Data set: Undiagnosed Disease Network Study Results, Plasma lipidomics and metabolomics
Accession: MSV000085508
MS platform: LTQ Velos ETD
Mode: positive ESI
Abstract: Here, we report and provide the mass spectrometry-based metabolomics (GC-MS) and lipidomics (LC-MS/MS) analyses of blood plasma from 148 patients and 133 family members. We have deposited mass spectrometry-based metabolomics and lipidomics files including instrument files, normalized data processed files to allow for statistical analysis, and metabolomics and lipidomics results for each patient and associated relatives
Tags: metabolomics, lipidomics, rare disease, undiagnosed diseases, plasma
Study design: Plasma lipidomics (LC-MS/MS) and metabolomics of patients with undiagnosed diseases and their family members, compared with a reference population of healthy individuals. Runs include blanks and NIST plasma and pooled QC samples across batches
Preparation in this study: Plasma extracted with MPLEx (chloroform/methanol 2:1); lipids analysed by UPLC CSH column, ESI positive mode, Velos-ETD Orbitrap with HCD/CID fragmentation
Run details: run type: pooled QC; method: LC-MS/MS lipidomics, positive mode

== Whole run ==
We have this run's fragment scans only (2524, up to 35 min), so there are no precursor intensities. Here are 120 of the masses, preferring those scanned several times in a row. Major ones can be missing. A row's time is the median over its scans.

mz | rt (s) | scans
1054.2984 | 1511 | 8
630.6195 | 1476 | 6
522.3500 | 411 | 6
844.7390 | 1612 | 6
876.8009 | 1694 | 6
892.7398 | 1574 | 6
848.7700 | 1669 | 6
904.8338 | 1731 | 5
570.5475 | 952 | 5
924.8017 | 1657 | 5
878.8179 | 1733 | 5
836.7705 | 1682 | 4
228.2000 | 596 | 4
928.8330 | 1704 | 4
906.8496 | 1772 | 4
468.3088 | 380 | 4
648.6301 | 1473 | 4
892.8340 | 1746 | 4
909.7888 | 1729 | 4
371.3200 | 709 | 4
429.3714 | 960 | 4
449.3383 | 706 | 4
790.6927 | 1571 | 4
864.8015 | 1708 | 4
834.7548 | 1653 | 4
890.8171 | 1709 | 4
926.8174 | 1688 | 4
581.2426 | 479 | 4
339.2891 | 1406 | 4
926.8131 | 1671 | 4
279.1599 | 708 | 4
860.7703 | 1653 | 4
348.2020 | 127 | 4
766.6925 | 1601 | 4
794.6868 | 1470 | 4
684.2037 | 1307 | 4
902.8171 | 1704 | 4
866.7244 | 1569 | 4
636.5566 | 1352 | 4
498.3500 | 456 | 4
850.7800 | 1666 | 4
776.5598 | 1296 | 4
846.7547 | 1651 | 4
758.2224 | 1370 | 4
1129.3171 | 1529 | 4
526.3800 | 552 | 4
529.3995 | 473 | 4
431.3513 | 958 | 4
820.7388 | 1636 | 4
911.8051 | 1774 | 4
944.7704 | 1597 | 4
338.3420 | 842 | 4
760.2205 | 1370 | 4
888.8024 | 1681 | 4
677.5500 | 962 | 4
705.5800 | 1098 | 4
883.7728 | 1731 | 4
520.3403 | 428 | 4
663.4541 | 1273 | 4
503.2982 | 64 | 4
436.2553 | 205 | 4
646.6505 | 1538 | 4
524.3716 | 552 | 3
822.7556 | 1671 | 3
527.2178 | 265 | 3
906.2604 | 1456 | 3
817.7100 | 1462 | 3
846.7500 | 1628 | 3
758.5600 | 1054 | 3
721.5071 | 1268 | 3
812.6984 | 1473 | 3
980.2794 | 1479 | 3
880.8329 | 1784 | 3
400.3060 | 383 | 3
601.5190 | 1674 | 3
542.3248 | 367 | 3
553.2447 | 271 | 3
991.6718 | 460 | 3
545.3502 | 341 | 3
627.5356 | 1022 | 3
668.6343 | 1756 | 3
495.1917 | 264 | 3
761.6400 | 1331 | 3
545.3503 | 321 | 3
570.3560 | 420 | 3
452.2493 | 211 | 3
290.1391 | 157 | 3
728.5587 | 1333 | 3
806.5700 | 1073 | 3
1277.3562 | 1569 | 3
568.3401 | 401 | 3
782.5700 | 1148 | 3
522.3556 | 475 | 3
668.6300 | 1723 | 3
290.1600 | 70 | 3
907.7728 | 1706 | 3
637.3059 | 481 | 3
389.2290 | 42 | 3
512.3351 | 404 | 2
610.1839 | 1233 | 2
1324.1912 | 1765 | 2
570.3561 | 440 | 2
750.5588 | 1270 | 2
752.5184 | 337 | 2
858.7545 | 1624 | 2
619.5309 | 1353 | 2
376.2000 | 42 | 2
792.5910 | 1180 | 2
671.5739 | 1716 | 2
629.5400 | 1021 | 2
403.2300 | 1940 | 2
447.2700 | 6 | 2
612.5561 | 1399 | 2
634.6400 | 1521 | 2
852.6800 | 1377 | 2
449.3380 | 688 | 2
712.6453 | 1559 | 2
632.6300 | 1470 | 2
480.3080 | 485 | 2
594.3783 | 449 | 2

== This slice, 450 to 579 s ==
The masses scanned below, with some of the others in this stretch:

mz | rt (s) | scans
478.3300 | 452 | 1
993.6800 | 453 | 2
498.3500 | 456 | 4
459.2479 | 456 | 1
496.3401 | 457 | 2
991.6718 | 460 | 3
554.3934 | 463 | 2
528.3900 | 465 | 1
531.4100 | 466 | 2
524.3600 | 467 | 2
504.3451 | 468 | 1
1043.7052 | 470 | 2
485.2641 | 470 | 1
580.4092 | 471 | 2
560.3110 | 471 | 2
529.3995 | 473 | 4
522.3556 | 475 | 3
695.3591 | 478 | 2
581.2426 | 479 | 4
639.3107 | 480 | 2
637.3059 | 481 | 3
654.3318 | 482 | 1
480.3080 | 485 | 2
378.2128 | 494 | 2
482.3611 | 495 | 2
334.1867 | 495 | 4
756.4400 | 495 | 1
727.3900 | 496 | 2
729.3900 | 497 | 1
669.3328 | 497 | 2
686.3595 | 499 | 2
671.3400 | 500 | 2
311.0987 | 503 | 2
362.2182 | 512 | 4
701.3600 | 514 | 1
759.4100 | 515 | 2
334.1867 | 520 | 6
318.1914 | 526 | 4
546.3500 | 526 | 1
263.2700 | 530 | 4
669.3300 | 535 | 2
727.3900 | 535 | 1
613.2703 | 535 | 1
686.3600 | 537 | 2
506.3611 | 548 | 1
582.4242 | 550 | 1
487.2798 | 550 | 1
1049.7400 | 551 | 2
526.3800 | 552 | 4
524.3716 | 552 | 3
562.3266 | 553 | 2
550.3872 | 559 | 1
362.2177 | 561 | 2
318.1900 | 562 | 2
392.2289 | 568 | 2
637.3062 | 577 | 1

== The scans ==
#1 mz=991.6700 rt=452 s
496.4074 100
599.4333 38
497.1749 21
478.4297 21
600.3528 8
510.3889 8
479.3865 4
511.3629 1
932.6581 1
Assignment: Ion formula probably C48H101N2O14P2+. This scan alone may not settle the call.
Peak formulas, by exact mass: 599.4333: C29H65N2O6P2+; 600.3528: C27H55NO11P+

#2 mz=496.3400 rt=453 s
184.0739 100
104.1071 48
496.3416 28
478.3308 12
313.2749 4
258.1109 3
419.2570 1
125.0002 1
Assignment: LPC 16:0, C24H50NO7P, [M+H]+; lysophosphatidylcholine by its class-specific fragments.
Peak formulas, by exact mass: 104.1071: C5H14NO+; 184.0739: C5H15NO4P+; 478.3308: C24H49NO6P+ loss of H2O; 496.3416: C24H51NO7P+ (precursor)

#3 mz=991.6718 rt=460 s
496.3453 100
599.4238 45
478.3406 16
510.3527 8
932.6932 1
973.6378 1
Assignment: Comes out with scan 2, and the two masses fit one molecule, C24H50NO7P, as [M+H]+ there and [2M+H]+ here. The ion is then C48H101N2O14P2+.
Peak formulas, by exact mass: 599.4238: C30H65O7P2+

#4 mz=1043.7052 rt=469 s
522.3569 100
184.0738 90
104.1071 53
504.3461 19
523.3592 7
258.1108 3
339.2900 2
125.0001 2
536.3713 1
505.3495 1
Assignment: The ion is C52H105N2O14P2+.
Peak formulas, by exact mass: 104.1071: C5H14NO+; 184.0738: C5H15NO4P+

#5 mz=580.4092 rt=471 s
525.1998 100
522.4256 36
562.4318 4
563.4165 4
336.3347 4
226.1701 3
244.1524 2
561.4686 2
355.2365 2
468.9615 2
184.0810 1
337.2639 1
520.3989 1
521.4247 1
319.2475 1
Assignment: Ion formula probably C28H59N3O7P+. This scan alone may not settle the call. Some main peaks are unassigned, so the spectrum may be mixed.

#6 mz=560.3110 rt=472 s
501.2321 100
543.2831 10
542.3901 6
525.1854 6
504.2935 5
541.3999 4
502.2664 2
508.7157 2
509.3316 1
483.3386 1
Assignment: The ion is C26H52KNO7P+. This scan alone may not settle the call. Some main peaks are unassigned, so the spectrum may be mixed.

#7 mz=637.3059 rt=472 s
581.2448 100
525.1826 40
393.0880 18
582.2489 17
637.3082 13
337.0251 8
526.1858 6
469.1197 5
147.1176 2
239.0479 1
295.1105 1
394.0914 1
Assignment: Ion formula probably C33H51O8P2+.
Peak formulas, by exact mass: 393.0880: C15H23O8P2+; 469.1197: C21H27O8P2+; 525.1826: C25H35O8P2+; 581.2448: C29H43O8P2+ loss of C4H8; 637.3082: C33H51O8P2+ (precursor)
Possible structures for C33H50O8P2 [M+H]+ (probability): CC(C)(C)c1ccc(OP2(=O)OCC3(CO2)COP(=O)(Oc2ccc(C(C)(C)C)cc2C(C)(C)C)OC3)c(C(C)(C)C)c1 (0.47); other (0.53)

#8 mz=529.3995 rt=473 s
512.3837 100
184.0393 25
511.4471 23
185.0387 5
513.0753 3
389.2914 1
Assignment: Ion formula probably C32H53N2O4+. This scan alone may not settle the call. Some main peaks are unassigned, so the spectrum may be mixed.

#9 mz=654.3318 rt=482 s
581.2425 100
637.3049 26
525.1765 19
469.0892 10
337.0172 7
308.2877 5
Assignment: Ion formula probably C33H54NO8P2+.
Peak formulas, by exact mass: 337.0172: C18H11O3P2+; 581.2425: C29H43O8P2+ loss of C4H11N; 637.3049: C33H51O8P2+ loss of NH3
Possible structures for C33H50O8P2 [M+NH4]+ (probability): CC(C)(C)c1ccc(OP2(=O)OCC3(CO2)COP(=O)(Oc2ccc(C(C)(C)C)cc2C(C)(C)C)OC3)c(C(C)(C)C)c1 (0.33); other (0.67)

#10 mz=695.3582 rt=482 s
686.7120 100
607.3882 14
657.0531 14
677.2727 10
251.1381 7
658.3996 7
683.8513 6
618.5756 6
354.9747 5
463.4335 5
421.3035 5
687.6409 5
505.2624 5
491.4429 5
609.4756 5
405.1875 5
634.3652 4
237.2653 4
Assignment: Ion formula probably C35H57N2O8P2+. This ion alone may not settle the call.

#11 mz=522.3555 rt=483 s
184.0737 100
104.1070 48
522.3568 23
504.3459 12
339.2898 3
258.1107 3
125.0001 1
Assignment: [M+H]+ of LPC 18:1, C26H52NO7P (rule-based lipid annotation).
Peak formulas, by exact mass: 104.1070: C5H14NO+; 184.0737: C5H15NO4P+; 504.3459: C26H51NO6P+ loss of H2O; 522.3568: C26H53NO7P+ (precursor)

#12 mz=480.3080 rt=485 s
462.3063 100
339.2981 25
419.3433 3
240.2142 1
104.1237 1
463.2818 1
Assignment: Ion formula probably C23H47NO7P+. This scan alone may not settle the call. Some main peaks are unassigned, so the spectrum may be mixed.

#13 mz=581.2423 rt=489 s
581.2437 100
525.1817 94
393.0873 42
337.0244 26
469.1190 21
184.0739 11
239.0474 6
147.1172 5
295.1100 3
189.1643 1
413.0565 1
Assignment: Mass differences fit C4H8 to 525.1817. Candidate ion formulas, none certain: C23H42NaO15+, score 0.15.

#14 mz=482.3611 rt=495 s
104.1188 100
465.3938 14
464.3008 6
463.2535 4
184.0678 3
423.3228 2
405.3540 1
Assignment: The ion is C24H53NO6P+. This scan alone may not settle the call. Some main peaks are unassigned, so the spectrum may be mixed.

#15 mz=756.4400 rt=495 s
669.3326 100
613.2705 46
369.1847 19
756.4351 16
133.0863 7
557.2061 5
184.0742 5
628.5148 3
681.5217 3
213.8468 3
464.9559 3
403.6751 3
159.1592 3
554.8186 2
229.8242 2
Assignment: By mass alone: 133.0863 C6H13O3+. Candidate ion formulas, none certain: C35H66NO16+, score 0.31.

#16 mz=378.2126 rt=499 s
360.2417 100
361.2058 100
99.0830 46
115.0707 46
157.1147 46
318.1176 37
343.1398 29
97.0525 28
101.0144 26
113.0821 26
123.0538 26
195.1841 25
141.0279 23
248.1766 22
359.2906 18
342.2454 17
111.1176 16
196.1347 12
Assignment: Ion formula probably C17H32NO8+. This scan alone may not settle the call.

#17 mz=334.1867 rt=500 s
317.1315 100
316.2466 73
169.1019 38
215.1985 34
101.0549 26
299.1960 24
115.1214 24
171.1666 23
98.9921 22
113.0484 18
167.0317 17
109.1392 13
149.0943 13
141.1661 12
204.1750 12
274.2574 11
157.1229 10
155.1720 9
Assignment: By mass alone: 157.1229 C9H17O2+.

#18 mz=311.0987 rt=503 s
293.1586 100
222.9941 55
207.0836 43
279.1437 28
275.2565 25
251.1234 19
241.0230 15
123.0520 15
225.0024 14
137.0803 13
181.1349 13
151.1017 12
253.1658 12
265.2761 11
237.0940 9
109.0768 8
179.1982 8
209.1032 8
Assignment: Likely siloxane background ion. This scan alone may not settle the call.

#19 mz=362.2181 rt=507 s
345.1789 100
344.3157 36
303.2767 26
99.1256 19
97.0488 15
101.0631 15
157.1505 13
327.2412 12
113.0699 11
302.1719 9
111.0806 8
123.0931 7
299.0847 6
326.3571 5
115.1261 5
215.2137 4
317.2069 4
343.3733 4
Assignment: The ion is C17H32NO7+. This scan alone may not settle the call.

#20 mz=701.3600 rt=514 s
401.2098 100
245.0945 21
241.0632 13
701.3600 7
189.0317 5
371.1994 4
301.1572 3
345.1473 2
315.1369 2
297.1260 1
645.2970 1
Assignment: Ion formula probably C35H59O10P2+.
Peak formulas, by exact mass: 189.0317: C7H10O4P+; 241.0632: C11H14O4P+; 245.0945: C11H18O4P+; 401.2098: C20H34O6P+; 701.3600: C35H59O10P2+ (precursor)

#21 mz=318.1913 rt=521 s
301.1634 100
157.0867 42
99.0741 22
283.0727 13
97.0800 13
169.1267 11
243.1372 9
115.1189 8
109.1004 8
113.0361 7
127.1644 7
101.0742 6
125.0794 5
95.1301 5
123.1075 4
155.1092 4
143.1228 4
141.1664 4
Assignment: Ion C15H28NO6+, likely [M+NH4]+ of C15H24O6; structure open. This scan alone may not settle the call.
Peak formulas, by exact mass: 109.1004: C8H13+; 157.0867: C8H13O3+; 301.1634: C15H25O6+ loss of NH3

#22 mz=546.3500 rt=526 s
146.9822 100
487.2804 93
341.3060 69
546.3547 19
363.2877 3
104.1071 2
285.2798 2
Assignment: Likely the lipid LPC 18:0 (C26H54NO7P, [M+Na]+).
Peak formulas, by exact mass: 146.9822: C2H5NaO4P+; 341.3060: C21H41O3+; 487.2804: C23H45NaO7P+ loss of C3H9N; 546.3547: C26H54NNaO7P+ (precursor)

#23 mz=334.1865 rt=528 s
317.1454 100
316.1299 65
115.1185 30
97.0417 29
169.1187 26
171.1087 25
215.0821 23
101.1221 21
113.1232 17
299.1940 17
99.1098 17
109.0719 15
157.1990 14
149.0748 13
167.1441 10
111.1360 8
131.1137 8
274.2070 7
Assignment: Ion formula probably C15H28NO7+. This scan alone may not settle the call.

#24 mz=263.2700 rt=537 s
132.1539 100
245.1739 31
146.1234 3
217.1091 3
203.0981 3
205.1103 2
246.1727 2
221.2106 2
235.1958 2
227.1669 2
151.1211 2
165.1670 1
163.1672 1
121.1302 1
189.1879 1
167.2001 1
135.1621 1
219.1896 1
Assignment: Ion formula probably C14H35N2O2+. This scan alone may not settle the call. Some main peaks are unassigned, so the spectrum may be mixed.

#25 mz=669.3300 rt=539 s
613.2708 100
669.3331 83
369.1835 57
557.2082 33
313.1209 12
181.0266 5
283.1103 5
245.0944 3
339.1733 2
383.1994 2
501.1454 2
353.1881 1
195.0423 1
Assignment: Mass differences fit C4H8 to 613.2708. Candidate ion formulas, none certain: C41H46N2NaO5+, score 0.35.

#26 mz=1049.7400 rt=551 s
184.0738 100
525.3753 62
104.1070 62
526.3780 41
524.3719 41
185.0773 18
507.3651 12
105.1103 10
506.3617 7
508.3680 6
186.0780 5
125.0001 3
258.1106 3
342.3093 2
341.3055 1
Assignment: Ion formula probably C52H109N2O14P2+. The selected precursor is its M+2 isotope peak.

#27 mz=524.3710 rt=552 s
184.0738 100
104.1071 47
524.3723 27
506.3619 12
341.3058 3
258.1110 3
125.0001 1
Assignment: [M+H]+ of LPC 18:0, C26H54NO7P (rule-based lipid annotation). Branching and the place of the chain on the backbone are not determined.
Peak formulas, by exact mass: 104.1071: C5H14NO+; 184.0738: C5H15NO4P+; 506.3619: C26H53NO6P+ loss of H2O; 524.3723: C26H55NO7P+ (precursor)

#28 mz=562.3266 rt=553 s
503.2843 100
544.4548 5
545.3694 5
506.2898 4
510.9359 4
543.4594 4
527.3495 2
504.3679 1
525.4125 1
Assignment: Elutes with scan 27, and the two masses fit one molecule, C26H54NO7P, as [M+H]+ there and [M+K]+ here. So this ion is probably C26H54KNO7P+.

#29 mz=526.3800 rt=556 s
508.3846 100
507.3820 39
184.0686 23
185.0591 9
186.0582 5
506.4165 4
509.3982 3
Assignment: Ion formula probably C26H55NO7P+. The selected precursor is its M+2 isotope peak.

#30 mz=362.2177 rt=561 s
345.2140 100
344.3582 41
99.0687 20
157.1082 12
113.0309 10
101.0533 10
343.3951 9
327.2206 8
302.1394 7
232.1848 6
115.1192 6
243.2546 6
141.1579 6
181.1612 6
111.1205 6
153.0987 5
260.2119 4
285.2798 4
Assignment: The ion is C17H32NO7+. This scan alone may not settle the call.

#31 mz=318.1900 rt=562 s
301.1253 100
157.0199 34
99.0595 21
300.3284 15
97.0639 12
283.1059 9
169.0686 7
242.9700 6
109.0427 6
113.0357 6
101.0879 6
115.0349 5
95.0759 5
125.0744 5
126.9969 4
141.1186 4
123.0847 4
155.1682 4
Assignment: The ion is C15H28NO6+. This scan alone may not settle the call. Some main peaks are unassigned, so the spectrum may be mixed.

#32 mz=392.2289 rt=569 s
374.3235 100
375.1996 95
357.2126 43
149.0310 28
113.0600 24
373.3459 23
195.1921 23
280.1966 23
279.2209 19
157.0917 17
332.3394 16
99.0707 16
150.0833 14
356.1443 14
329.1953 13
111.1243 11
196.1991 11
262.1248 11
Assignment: By mass alone: 113.0600 C6H9O2+.

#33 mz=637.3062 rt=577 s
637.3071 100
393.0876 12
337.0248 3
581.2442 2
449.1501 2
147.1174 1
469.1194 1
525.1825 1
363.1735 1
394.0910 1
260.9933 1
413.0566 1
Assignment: Mass differences fit C4H8 to 581.2442. By mass alone: 147.1174 C11H15+. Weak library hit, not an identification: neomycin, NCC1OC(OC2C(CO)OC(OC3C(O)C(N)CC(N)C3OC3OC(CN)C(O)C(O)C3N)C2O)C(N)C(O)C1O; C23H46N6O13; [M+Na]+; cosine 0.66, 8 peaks.

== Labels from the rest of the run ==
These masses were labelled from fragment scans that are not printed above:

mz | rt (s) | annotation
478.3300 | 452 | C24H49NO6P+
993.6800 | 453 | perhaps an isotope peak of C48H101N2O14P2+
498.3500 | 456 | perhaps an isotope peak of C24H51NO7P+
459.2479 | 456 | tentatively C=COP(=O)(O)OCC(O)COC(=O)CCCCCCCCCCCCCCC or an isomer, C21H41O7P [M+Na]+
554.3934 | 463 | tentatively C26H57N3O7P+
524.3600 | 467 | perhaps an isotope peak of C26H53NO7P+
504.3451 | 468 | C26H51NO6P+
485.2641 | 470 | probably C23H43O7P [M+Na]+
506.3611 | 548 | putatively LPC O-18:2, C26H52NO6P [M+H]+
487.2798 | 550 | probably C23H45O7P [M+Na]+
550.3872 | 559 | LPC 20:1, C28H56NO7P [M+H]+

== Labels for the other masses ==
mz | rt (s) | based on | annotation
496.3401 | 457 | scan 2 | LPC 16:0, C24H50NO7P [M+H]+
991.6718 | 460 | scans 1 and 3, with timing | probably [2M+H]+ of the molecule that gives 496.3401 (LPC 16:0)
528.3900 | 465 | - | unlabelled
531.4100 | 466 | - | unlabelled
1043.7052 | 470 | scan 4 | C52H105N2O14P2+
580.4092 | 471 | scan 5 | tentatively C28H59N3O7P+ (the spectrum may be mixed)
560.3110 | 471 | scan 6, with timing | probably [M+K]+ of the molecule that gives 522.3556 (LPC 18:1)
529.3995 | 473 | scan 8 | tentatively C32H53N2O4+ (the spectrum may be mixed)
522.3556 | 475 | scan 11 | LPC 18:1, C26H52NO7P [M+H]+
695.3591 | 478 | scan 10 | tentatively C35H57N2O8P2+
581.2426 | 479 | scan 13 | unlabelled
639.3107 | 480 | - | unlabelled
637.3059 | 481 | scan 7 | tentatively C33H51O8P2+
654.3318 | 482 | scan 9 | tentatively C33H54NO8P2+
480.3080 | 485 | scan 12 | tentatively C23H47NO7P+ (the spectrum may be mixed)
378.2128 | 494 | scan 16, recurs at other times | tentatively C17H32NO8+ (perhaps background, or a peak's tail)
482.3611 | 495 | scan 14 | probably C24H53NO6P+ (the spectrum may be mixed)
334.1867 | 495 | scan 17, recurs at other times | unlabelled (perhaps background, or a peak's tail)
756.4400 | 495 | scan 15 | unlabelled
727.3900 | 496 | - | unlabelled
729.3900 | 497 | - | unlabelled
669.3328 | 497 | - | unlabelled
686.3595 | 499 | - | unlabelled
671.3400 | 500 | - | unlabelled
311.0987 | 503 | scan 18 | probably a siloxane background ion
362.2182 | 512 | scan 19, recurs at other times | probably C17H32NO7+ (perhaps background, or a peak's tail)
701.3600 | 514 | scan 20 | tentatively C35H59O10P2+
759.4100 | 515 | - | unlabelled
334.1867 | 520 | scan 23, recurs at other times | tentatively C15H28NO7+ (perhaps background, or a peak's tail)
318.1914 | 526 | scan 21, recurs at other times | probably C15H24O6 [M+NH4]+ (perhaps background, or a peak's tail)
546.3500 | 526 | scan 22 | likely LPC 18:0, C26H54NO7P [M+Na]+
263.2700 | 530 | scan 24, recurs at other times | tentatively C14H35N2O2+ (the spectrum may be mixed) (perhaps background, or a peak's tail)
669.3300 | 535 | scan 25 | unlabelled
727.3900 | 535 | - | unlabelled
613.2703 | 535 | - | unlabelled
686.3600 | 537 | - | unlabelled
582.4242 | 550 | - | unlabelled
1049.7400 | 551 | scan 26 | perhaps an isotope peak of C52H109N2O14P2+
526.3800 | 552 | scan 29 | perhaps an isotope peak of C26H55NO7P+
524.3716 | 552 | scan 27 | LPC 18:0, C26H54NO7P [M+H]+
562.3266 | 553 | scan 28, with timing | probably [M+K]+ of the molecule that gives 524.3716 (LPC 18:0)
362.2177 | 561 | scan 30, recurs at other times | probably C17H32NO7+ (perhaps background, or a peak's tail)
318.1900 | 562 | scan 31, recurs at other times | probably C15H28NO6+ (the spectrum may be mixed) (perhaps background, or a peak's tail)
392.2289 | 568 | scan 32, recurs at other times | unlabelled (perhaps background, or a peak's tail)
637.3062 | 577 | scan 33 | unlabelled

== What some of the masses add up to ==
- At 457 s, 2 masses probably come from one molecule, LPC 16:0 (C24H50NO7P): 496.3401 [M+H]+ and 991.6718 [2M+H]+.
- At 475 s, 2 masses probably come from one molecule, LPC 18:1 (C26H52NO7P): 522.3556 [M+H]+ and 560.3110 [M+K]+.
- At 552 s, 2 masses probably come from one molecule, LPC 18:0 (C26H54NO7P): 524.3716 [M+H]+ and 562.3266 [M+K]+.